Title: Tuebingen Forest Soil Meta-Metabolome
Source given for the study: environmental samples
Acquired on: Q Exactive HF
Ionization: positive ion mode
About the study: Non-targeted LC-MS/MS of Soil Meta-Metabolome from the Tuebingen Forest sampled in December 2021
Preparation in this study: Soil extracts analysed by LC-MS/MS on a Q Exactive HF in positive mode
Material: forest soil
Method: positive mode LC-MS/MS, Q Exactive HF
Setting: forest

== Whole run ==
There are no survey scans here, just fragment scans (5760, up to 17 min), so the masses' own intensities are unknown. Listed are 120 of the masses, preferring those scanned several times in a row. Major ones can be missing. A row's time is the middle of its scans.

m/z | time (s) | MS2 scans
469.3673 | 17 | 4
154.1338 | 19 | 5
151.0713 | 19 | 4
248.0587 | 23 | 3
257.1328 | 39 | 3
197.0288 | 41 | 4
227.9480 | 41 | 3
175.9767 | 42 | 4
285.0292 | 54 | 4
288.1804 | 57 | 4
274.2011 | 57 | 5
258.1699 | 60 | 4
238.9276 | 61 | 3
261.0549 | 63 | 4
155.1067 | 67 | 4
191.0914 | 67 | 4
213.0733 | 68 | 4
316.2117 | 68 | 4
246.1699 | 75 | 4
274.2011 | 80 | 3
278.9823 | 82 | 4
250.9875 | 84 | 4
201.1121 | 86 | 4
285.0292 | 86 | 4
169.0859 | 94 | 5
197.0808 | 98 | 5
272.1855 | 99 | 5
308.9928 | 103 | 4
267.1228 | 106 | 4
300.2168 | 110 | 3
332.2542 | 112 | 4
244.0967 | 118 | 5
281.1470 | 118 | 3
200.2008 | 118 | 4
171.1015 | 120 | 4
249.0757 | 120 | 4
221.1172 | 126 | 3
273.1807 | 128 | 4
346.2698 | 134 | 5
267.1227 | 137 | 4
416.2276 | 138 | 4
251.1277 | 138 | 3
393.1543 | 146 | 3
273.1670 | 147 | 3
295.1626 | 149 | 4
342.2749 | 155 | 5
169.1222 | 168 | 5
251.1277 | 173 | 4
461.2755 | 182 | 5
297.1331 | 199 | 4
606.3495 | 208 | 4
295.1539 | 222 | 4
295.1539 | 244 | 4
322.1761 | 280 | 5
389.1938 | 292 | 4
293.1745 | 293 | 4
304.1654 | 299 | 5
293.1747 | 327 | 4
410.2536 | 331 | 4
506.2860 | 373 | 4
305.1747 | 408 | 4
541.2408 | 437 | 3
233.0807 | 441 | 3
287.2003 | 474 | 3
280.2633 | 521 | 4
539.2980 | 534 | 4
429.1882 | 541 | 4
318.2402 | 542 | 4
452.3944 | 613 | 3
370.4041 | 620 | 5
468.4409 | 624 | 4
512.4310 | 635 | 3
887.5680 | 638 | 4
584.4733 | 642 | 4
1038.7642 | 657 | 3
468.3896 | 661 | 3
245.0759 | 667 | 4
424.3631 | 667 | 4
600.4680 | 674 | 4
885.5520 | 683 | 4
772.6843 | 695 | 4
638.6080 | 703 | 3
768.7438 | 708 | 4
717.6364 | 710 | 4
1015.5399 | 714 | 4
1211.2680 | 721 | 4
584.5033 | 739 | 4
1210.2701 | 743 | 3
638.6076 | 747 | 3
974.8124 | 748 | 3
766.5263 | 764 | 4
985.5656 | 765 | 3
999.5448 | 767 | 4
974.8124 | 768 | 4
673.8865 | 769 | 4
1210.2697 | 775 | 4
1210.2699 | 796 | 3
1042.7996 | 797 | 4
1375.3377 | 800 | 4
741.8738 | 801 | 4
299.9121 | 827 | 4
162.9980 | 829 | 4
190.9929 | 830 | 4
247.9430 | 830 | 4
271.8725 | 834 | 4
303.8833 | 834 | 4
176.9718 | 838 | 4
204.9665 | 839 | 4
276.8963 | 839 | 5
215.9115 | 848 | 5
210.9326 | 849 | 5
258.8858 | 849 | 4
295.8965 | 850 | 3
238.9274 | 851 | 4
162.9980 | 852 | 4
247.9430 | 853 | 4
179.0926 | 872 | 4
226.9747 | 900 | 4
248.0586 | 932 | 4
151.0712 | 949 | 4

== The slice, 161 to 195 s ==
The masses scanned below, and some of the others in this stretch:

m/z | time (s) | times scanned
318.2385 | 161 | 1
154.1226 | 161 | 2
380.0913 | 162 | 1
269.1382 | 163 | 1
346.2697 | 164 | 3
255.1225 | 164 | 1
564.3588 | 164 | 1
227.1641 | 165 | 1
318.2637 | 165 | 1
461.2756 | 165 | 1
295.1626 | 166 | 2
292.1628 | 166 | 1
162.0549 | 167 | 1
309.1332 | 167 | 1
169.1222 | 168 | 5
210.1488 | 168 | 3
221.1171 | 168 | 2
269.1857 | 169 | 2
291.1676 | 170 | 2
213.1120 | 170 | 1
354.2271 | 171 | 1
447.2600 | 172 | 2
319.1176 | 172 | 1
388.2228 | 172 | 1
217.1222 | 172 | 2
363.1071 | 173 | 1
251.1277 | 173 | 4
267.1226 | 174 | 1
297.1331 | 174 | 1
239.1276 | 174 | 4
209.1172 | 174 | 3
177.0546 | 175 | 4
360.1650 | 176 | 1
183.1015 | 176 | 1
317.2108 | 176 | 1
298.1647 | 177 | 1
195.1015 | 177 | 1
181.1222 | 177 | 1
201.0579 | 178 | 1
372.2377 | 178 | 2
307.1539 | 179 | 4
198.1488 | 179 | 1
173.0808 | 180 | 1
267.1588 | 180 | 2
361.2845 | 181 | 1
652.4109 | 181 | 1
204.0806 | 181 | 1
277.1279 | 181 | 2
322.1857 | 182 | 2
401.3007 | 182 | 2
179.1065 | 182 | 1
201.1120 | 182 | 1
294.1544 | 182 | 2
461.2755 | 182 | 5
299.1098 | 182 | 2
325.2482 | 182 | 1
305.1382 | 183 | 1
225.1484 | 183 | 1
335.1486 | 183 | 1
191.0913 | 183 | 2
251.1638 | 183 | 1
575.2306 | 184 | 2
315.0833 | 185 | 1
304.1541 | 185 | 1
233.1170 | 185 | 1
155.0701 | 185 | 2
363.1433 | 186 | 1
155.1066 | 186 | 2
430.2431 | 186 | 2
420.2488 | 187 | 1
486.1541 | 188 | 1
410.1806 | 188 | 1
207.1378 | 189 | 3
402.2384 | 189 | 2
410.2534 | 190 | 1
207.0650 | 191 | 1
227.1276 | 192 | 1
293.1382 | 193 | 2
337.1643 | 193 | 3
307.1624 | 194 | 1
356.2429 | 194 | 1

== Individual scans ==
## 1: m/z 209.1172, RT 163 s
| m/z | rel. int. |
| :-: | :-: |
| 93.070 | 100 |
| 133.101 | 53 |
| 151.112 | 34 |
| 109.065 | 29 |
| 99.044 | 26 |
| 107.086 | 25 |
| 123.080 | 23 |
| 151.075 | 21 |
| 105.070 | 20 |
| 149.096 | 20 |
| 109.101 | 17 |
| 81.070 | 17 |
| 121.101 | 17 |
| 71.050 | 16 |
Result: Ion formula C12H17O3+; adduct and structure open.

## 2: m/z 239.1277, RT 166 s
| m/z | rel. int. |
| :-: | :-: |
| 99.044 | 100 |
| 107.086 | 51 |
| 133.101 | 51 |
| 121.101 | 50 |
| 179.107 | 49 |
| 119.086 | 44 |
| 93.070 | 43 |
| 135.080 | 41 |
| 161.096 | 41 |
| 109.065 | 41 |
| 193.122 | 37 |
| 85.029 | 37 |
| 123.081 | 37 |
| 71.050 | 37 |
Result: Ion formula C13H19O4+; adduct and structure open.

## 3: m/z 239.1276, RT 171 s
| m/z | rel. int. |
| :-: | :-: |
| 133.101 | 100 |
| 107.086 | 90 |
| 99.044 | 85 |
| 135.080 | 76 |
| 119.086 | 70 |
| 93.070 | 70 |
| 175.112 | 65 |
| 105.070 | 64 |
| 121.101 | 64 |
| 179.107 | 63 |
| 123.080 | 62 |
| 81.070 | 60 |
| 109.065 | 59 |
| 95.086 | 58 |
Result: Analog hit: artemisinin | CC1CCC2C(C)C(=O)OC3OC4(C)CCC1C32OO4 | [M+H-H2O]+ | delta -26.0157 | -C2H2. Ion formula C13H19O4+. The scaffold is a hypothesis.

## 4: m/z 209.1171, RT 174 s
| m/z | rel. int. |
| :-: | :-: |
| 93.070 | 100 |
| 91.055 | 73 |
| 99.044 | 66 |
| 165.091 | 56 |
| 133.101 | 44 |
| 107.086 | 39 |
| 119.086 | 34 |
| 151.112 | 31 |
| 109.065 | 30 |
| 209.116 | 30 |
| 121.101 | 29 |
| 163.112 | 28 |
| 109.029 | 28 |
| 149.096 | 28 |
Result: Ion formula C12H17O3+; adduct and structure open.

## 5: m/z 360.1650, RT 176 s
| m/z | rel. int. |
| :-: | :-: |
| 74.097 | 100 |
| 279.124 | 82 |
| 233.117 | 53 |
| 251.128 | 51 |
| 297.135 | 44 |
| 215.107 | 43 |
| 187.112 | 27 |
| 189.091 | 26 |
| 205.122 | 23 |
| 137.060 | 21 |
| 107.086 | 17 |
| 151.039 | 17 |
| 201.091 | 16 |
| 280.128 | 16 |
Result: Best ion formula, uncertain: C16H26NO8+.

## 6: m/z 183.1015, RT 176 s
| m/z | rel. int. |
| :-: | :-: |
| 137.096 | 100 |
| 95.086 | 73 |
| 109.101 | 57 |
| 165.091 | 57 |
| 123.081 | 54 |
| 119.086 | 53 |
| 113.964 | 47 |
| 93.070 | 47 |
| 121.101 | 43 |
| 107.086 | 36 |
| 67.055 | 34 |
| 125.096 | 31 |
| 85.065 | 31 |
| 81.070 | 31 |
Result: Ion formula C10H15O3+; adduct and structure open.

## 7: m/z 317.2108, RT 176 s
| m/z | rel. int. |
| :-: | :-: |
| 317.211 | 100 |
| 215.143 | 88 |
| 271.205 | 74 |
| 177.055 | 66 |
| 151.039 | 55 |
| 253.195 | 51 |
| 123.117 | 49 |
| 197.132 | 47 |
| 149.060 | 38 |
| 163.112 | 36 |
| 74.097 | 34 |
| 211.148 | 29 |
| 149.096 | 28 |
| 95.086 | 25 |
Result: Assigned ions: 253.195 C19H25+, 215.143 C15H19O+, 197.132 C15H17+, 177.055 C10H9O3+, 151.039 C8H7O3+, 123.117 C9H15+. Ion C20H29O3+, likely [M+H]+ of C20H28O3; structure open.
Candidates, with the chance of each: 7-oxo-13-epi-pimara-8,15-dien-18-oic acid, C=CC1(C)CCC2=C(C1)C(=O)CC1C(C)(C(=O)O)CCCC21C as [M+H]+ (11%) | CC(C)C1C=CC2=C(CCC3C(C)(C(=O)O)CCCC23C)C1=O as [M+H]+ (8%) | C=CC1(C)CCC2=C(CCC3C(C)(C(=O)O)CCCC23C)C1=O as [M+H]+ (5%) | C=C1C(=O)C23CCC4C(C)(C(=O)O)CCCC4(C)C2CCC1C3 as [M+H]+ (4%) | CC(C)C1(O)C=C2C(=O)CC3C(C)(C(=O)O)CCCC3(C)C2CC1 as [M+H-H2O]+ (4%) | something else (68%)

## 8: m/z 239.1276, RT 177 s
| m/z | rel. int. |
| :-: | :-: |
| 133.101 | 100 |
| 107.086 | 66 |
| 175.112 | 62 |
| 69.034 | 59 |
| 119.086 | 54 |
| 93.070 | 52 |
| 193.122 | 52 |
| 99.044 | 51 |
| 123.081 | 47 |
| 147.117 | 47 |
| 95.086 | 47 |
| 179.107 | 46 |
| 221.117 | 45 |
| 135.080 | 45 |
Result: Peaks explained: 193.122 C12H17O2+, 175.112 C12H15O+, 119.086 C9H11+, 107.086 C8H11+, 93.070 C7H9+, 69.034 C4H5O+. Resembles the [M+H-H2O]+ spectrum of artemisinin (CC1CCC2C(C)C(=O)OC3OC4(C)CCC1C32OO4, m/z 265.1434); the precursor differs by -C2H2. That gives C13H19O4+. The formula is firmer than the structure.

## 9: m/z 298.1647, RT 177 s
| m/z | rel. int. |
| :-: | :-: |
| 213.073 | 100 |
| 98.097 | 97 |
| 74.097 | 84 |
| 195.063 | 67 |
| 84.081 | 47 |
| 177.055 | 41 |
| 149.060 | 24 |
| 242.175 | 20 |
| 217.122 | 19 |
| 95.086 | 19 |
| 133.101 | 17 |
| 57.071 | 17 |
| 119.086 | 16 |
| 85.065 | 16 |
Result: Best ion formula, uncertain: C15H24NO5+.

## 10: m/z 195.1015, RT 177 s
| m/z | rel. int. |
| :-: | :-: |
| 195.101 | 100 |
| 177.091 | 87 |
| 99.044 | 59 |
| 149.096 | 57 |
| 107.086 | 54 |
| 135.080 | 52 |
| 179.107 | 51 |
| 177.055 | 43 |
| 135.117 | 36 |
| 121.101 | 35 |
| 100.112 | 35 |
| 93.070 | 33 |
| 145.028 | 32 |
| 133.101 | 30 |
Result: Ion C11H15O3+, likely [M+H]+ of C11H14O3; structure open.
Candidates for C11H14O3 [M+H]+, with the chance of each: Dehydrololiolide, (R)-, CC1(C)CC(=O)CC2(C)OC(=O)C=C12 (26%) | something else (74%)

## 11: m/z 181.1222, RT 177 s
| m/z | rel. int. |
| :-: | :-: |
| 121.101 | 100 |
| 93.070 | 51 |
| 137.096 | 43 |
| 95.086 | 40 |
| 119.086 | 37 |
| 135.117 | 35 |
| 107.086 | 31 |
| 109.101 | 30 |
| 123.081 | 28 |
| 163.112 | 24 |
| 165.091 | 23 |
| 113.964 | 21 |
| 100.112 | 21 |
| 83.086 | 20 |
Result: Ion formula C11H17O2+; adduct and structure open.

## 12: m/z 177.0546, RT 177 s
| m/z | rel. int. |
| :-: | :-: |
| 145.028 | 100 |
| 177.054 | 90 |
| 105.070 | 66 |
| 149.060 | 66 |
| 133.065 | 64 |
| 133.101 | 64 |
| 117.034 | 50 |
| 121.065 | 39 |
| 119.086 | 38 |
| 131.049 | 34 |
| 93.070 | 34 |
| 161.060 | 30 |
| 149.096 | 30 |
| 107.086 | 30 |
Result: Assigned product ions: 145.028 C9H5O2+, 105.070 C8H9+. Ion formula C10H9O3+; adduct and structure open. Possibly formed in the source.

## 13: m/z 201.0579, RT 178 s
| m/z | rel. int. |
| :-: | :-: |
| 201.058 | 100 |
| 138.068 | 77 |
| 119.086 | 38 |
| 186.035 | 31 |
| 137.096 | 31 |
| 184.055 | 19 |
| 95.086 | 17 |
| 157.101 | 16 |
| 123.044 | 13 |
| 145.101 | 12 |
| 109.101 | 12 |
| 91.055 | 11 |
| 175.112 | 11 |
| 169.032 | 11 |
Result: Ion C9H13O3S+, likely [M+H]+ of C9H12O3S; structure open.

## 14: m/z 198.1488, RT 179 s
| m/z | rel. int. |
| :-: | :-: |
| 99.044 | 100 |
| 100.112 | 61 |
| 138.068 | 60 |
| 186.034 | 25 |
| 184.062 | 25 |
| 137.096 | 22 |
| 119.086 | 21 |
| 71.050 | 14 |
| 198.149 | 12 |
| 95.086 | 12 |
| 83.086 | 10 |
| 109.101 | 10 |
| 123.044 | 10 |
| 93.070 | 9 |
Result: Fragment formulas: 100.112 C6H14N+, 99.044 C5H7O2+. Ion C11H20NO2+, likely [M+H]+ of C11H19NO2; structure open.
Candidates for C11H19NO2 [M+H]+, with the chance of each: N-cyclohexyl-4-oxopentanamide, CC(=O)CCC(=O)NC1CCCCC1 (19%) | something else (81%)

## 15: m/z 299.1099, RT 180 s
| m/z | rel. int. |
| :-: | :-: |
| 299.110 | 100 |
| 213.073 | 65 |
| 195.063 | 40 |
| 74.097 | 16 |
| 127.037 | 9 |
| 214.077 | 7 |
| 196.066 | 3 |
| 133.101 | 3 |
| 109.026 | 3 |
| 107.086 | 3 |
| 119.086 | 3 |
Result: Peaks explained: 213.073 C8H14NaO5+, 195.063 C8H12NaO4+. Ion C12H20NaO7+, likely [M+Na]+ of C12H20O7; structure open.
Candidates for C12H20O7 [M+Na]+, with the chance of each: 3R-[3R-(3R-Hydroxybutyryloxy)-butyryloxy)buteric acid, CC(O)CC(=O)OC(C)CC(=O)OC(C)CC(=O)O (29%) | something else (71%)

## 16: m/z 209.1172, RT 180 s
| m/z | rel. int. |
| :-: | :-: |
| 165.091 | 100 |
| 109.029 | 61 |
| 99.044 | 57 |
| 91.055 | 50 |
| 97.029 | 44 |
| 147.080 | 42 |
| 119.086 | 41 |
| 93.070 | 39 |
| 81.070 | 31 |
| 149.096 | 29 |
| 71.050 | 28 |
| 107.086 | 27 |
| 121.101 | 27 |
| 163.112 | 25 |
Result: Ion formula C12H17O3+; adduct and structure open.

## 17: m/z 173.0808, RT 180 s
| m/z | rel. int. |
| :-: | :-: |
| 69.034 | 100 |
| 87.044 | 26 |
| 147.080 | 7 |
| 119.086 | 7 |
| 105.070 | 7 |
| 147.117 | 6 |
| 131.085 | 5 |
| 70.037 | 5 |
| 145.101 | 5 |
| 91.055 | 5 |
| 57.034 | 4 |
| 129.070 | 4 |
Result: Peaks explained: 87.044 C4H7O2+, 69.034 C4H5O+. Ion formula C8H13O4+; adduct and structure open.

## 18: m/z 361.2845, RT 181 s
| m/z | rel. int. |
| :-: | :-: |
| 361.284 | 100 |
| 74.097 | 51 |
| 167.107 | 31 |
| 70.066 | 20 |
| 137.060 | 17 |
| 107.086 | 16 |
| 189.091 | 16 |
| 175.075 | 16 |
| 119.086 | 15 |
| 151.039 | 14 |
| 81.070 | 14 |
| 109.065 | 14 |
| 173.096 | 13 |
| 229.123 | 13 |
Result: Best ion formula, uncertain: C22H37N2O2+. This spectrum alone may not be enough to confirm it.

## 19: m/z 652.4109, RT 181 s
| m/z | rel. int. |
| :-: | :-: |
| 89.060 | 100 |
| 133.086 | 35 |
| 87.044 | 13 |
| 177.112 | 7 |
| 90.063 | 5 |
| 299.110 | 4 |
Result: [M+NH4]+ of C28H58O15, probably HO-PEG14-OH, OCCOCCOCCOCCOCCOCCOCCOCCOCCOCCOCCOCCOCCOCCO. Class: Organooxygen compounds.
Candidates for C28H58O15 [M+NH4]+, with the chance of each: HO-PEG14-OH, OCCOCCOCCOCCOCCOCCOCCOCCOCCOCCOCCOCCOCCOCCO (84%) | something else (16%)

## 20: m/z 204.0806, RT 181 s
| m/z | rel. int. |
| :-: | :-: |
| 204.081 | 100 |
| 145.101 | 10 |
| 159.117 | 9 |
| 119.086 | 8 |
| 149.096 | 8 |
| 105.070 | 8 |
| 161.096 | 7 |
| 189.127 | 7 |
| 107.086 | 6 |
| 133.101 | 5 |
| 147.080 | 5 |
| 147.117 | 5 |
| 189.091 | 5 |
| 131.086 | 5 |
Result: By mass alone: 107.086 C8H11+.

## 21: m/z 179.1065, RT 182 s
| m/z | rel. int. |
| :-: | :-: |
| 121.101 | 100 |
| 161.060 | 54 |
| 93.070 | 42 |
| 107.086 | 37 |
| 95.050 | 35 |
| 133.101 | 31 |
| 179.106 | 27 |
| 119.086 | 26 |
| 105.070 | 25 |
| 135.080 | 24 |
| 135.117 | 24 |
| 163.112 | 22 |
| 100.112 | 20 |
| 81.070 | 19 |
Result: Fragment formulas: 107.086 C8H11+, 95.050 C6H7O+, 93.070 C7H9+. Ion C11H15O2+, likely [M+H]+ of C11H14O2; structure open.

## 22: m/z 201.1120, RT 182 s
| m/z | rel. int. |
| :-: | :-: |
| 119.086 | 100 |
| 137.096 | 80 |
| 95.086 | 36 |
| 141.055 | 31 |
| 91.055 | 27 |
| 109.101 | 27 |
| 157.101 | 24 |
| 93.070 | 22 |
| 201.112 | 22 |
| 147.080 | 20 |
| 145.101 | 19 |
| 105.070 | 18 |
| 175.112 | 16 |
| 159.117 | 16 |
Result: Ion C10H17O4+, likely [M+H]+ of C10H16O4; structure open.

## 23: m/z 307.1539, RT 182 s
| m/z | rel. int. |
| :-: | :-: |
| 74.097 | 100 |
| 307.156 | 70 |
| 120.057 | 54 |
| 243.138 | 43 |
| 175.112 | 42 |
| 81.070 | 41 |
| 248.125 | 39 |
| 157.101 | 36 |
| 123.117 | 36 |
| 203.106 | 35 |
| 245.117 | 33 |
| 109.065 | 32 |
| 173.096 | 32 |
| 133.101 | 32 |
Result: Assigned ions: 243.138 C16H19O2+, 175.112 C12H15O+, 157.101 C12H13+, 81.070 C6H9+. Ion C17H23O5+, likely [M+H]+ of C17H22O5; structure open.

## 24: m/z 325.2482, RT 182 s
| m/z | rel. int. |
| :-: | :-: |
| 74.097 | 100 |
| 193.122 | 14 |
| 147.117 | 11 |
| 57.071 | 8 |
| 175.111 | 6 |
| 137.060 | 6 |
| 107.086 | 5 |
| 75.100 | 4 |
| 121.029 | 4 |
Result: Fragments: 193.122 C12H17O2+, 74.097 C4H12N+. Best ion formula, uncertain: C18H33N2O3+.

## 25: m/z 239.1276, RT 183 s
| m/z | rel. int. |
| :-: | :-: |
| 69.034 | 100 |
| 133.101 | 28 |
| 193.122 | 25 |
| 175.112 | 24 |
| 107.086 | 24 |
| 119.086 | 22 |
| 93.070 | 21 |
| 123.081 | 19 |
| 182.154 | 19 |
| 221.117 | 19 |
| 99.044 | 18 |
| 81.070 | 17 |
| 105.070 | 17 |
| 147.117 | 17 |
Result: Peaks explained: 193.122 C12H17O2+, 175.112 C12H15O+, 69.034 C4H5O+. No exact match. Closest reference: artemisinin, CC1CCC2C(C)C(=O)OC3OC4(C)CCC1C32OO4 ([M+H-H2O]+ 265.1434), shifted by -26.0157 (-C2H2). Ion formula C13H19O4+. The link is tentative.

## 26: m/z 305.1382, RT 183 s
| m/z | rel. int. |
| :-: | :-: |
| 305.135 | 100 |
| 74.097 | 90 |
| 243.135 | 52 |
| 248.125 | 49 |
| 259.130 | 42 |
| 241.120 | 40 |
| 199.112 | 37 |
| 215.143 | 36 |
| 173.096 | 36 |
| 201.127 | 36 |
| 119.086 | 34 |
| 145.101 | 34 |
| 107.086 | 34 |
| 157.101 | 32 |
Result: Neutral losses: C5H8O4 to 173.096. By mass alone: 173.096 C12H13O+, 119.086 C9H11+, 107.086 C8H11+, 74.097 C4H12N+.

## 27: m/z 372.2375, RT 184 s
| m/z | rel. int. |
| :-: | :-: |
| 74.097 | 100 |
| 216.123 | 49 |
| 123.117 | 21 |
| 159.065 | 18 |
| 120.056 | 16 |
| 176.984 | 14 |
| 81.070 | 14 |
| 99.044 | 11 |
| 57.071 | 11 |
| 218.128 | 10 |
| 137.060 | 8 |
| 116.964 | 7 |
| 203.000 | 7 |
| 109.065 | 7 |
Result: Fragments: 216.123 C10H18NO4+, 159.065 C7H11O4+, 123.117 C9H15+, 99.044 C5H7O2+, 81.070 C6H9+, 74.097 C4H12N+. Best ion formula, uncertain: C19H34NO6+.

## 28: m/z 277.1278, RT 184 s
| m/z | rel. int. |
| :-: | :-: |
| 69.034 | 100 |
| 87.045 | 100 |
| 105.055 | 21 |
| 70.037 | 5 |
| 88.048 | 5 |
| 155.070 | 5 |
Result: Comes out with scan 15, and together they fit one molecule, C12H20O7, as [M+Na]+ there and [M+H]+ here. [M+H]+ of C12H20O7; best candidate, uncertain: 3R-[3R-(3R-Hydroxybutyryloxy)-butyryloxy)buteric acid, CC(O)CC(=O)OC(C)CC(=O)OC(C)CC(=O)O. Class: Carboxylic acids and derivatives.
Candidates for C12H20O7 [M+H]+, with the chance of each: 3R-[3R-(3R-Hydroxybutyryloxy)-butyryloxy)buteric acid, CC(O)CC(=O)OC(C)CC(=O)OC(C)CC(=O)O (58%) | something else (42%)

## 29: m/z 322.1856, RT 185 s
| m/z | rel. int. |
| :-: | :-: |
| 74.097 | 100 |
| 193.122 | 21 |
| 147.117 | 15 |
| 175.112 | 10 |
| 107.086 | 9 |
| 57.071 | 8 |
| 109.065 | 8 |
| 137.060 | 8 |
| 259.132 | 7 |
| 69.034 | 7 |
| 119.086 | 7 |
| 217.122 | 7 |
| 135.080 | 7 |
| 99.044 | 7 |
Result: Best ion formula, uncertain: C14H28NO7+. This spectrum alone may not be enough to confirm it.

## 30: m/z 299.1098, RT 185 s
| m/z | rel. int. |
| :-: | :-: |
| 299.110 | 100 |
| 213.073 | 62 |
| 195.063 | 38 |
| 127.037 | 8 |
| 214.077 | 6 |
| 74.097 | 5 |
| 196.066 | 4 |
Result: Appears at about the same time as scan 28, and together they fit one molecule, C12H20O7, as [M+H]+ there and [M+Na]+ here. [M+Na]+ of C12H20O7; a weak lead is 3R-[3R-(3R-Hydroxybutyryloxy)-butyryloxy)buteric acid, CC(O)CC(=O)OC(C)CC(=O)OC(C)CC(=O)O or something close to it.
Candidates for C12H20O7 [M+Na]+, with the chance of each: 3R-[3R-(3R-Hydroxybutyryloxy)-butyryloxy)buteric acid, CC(O)CC(=O)OC(C)CC(=O)OC(C)CC(=O)O (29%) | something else (71%)

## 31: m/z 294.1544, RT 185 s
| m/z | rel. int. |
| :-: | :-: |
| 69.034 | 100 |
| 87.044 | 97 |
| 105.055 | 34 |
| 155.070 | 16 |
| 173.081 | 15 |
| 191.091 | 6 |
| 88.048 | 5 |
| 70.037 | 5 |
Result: Elutes with scan 28, and the two masses fit one molecule, C12H20O7, as [M+H]+ there and [M+NH4]+ here. Fragments: 191.091 C8H15O5+, 173.081 C8H13O4+, 155.070 C8H11O3+, 105.055 C4H9O3+, 87.044 C4H7O2+, 69.034 C4H5O+. [M+NH4]+ of C12H20O7, probably 3R-[3R-(3R-Hydroxybutyryloxy)-butyryloxy)buteric acid, CC(O)CC(=O)OC(C)CC(=O)OC(C)CC(=O)O.
Candidates for C12H20O7 [M+NH4]+, with the chance of each: 3R-[3R-(3R-Hydroxybutyryloxy)-butyryloxy)buteric acid, CC(O)CC(=O)OC(C)CC(=O)OC(C)CC(=O)O (70%) | 2-[3-(4-hydroxybutanoyloxy)butanoyloxy]butanoic acid, CCC(OC(=O)CC(C)OC(=O)CCCO)C(=O)O (4%) | something else (26%)

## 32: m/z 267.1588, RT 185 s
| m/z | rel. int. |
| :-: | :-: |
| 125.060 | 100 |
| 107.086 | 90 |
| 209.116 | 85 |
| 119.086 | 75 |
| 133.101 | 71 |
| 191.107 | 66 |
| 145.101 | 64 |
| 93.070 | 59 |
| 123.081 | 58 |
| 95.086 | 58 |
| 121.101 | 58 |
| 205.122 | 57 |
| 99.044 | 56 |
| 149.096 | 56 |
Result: Ion C15H23O4+, likely [M+H]+ of C15H22O4; structure open.
Candidates, with the chance of each: CC1=COC2OC3(C)CCC4C(C)CCC1C24OO3 as [M+H]+ (30%) | Dihydroartemisinin, CC1CCC2C(C)C(O)OC3OC4(C)CCC1C32OO4 as [M+H-H2O]+ (12%) | C=C1C(O)OC2OC3(C)CCC4C(C)CCC1C24O3 as [M+H]+ (7%) | C=C1CCC2C(C)C(=O)OC2C(O)C2(C)CCC1O2 as [M+H]+ (3%) | something else (48%)

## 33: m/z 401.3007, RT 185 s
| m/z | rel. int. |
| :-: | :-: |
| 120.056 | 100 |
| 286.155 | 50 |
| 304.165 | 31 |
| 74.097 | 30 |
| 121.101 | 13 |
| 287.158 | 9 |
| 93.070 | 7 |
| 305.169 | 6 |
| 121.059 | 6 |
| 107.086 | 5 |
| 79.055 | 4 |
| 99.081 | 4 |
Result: Best ion formula, uncertain: C21H41N2O5+. This ion alone may not settle the call.

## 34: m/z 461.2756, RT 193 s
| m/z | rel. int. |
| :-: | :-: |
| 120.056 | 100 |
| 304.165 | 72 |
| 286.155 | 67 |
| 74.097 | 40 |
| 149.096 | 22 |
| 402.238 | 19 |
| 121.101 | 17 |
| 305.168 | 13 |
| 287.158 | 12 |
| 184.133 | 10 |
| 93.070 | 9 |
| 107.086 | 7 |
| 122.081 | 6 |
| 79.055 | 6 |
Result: Formula candidates: C24H37N4O5+ 0.29. By mass alone: 122.081 C4H12NO3+, 120.056 C6H6N3+, 107.086 C8H11+, 93.070 C7H9+, 74.097 C4H12N+.

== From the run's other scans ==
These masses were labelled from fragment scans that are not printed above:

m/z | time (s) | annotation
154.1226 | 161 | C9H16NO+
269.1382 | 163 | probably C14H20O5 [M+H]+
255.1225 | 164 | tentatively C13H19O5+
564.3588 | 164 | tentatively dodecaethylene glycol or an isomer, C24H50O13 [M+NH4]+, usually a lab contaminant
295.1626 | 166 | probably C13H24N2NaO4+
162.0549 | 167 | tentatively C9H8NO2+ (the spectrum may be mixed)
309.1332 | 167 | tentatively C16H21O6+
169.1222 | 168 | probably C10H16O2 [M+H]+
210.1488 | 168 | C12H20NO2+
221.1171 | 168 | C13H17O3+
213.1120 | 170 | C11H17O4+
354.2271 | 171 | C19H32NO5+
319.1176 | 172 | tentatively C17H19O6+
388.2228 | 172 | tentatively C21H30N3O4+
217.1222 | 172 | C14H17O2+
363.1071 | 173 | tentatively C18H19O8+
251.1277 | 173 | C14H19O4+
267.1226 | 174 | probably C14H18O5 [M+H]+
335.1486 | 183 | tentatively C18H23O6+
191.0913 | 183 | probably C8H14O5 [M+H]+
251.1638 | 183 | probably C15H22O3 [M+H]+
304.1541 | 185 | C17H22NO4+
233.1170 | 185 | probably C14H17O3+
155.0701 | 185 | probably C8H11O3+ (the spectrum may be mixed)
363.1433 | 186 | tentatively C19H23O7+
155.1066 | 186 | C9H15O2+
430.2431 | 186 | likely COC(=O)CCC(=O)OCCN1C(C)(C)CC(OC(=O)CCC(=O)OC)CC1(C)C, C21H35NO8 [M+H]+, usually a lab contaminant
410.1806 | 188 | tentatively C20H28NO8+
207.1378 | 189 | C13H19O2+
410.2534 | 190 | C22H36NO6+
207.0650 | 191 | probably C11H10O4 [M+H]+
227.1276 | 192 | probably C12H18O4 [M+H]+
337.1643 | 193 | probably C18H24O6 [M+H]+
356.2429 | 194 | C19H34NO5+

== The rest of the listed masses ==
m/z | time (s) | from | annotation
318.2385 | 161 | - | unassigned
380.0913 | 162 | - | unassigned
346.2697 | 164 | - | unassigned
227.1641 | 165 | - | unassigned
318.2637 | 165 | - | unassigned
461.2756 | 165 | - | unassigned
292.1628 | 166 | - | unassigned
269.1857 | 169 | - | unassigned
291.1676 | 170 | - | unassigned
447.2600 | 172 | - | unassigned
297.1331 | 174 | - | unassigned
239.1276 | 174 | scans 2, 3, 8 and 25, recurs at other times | C13H19O4+ (perhaps background, or a peak's tail)
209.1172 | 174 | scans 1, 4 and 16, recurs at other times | C12H17O3+ (perhaps background, or a peak's tail)
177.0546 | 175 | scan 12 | C10H9O3+
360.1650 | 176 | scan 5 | tentatively C16H26NO8+
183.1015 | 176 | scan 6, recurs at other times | C10H15O3+ (perhaps background, or a peak's tail)
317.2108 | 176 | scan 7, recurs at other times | probably C20H28O3 [M+H]+ (perhaps background, or a peak's tail)
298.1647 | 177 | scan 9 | tentatively C15H24NO5+
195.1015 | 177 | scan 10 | probably C11H14O3 [M+H]+
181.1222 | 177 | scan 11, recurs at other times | C11H17O2+ (perhaps background, or a peak's tail)
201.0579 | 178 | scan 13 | probably C9H12O3S [M+H]+
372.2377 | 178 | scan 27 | tentatively C19H34NO6+
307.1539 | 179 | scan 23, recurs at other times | probably C17H22O5 [M+H]+ (perhaps background, or a peak's tail)
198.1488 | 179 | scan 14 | probably C11H19NO2 [M+H]+
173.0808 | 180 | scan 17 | C8H13O4+
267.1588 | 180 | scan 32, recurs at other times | probably C15H22O4 [M+H]+ (perhaps background, or a peak's tail)
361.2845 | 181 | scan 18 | tentatively C22H37N2O2+
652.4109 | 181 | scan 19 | likely HO-PEG14-OH, C28H58O15 [M+NH4]+, usually a lab contaminant
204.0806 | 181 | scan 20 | unassigned
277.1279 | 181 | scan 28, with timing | probably [M+H]+ of the molecule that gives 294.1544 (C12H20O7)
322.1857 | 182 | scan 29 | tentatively C14H28NO7+
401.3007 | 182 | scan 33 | tentatively C21H41N2O5+
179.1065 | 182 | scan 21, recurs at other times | probably C11H14O2 [M+H]+ (perhaps background, or a peak's tail)
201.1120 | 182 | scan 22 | probably C10H16O4 [M+H]+
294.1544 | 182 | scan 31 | likely 3R-[3R-(3R-Hydroxybutyryloxy)-butyryloxy)buteric acid, C12H20O7 [M+NH4]+
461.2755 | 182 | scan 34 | unassigned
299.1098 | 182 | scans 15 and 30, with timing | probably [M+Na]+ of the molecule that gives 294.1544 (C12H20O7)
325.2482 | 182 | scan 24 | tentatively C18H33N2O3+
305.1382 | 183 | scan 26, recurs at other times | unassigned (perhaps background, or a peak's tail)
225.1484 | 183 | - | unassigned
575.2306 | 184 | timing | probably [2M+Na]+ of the molecule that gives 294.1544 (C12H20O7)
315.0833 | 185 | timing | probably [M+K]+ of the molecule that gives 294.1544 (C12H20O7)
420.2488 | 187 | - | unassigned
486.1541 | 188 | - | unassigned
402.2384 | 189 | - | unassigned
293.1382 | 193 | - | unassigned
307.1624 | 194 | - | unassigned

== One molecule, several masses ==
- At 182 s, 5 masses probably come from one molecule, likely 3R-[3R-(3R-Hydroxybutyryloxy)-butyryloxy)buteric acid (C12H20O7): 294.1544 [M+NH4]+, 277.1279 [M+H]+, 299.1098 [M+Na]+, 315.0833 [M+K]+ and 575.2306 [2M+Na]+.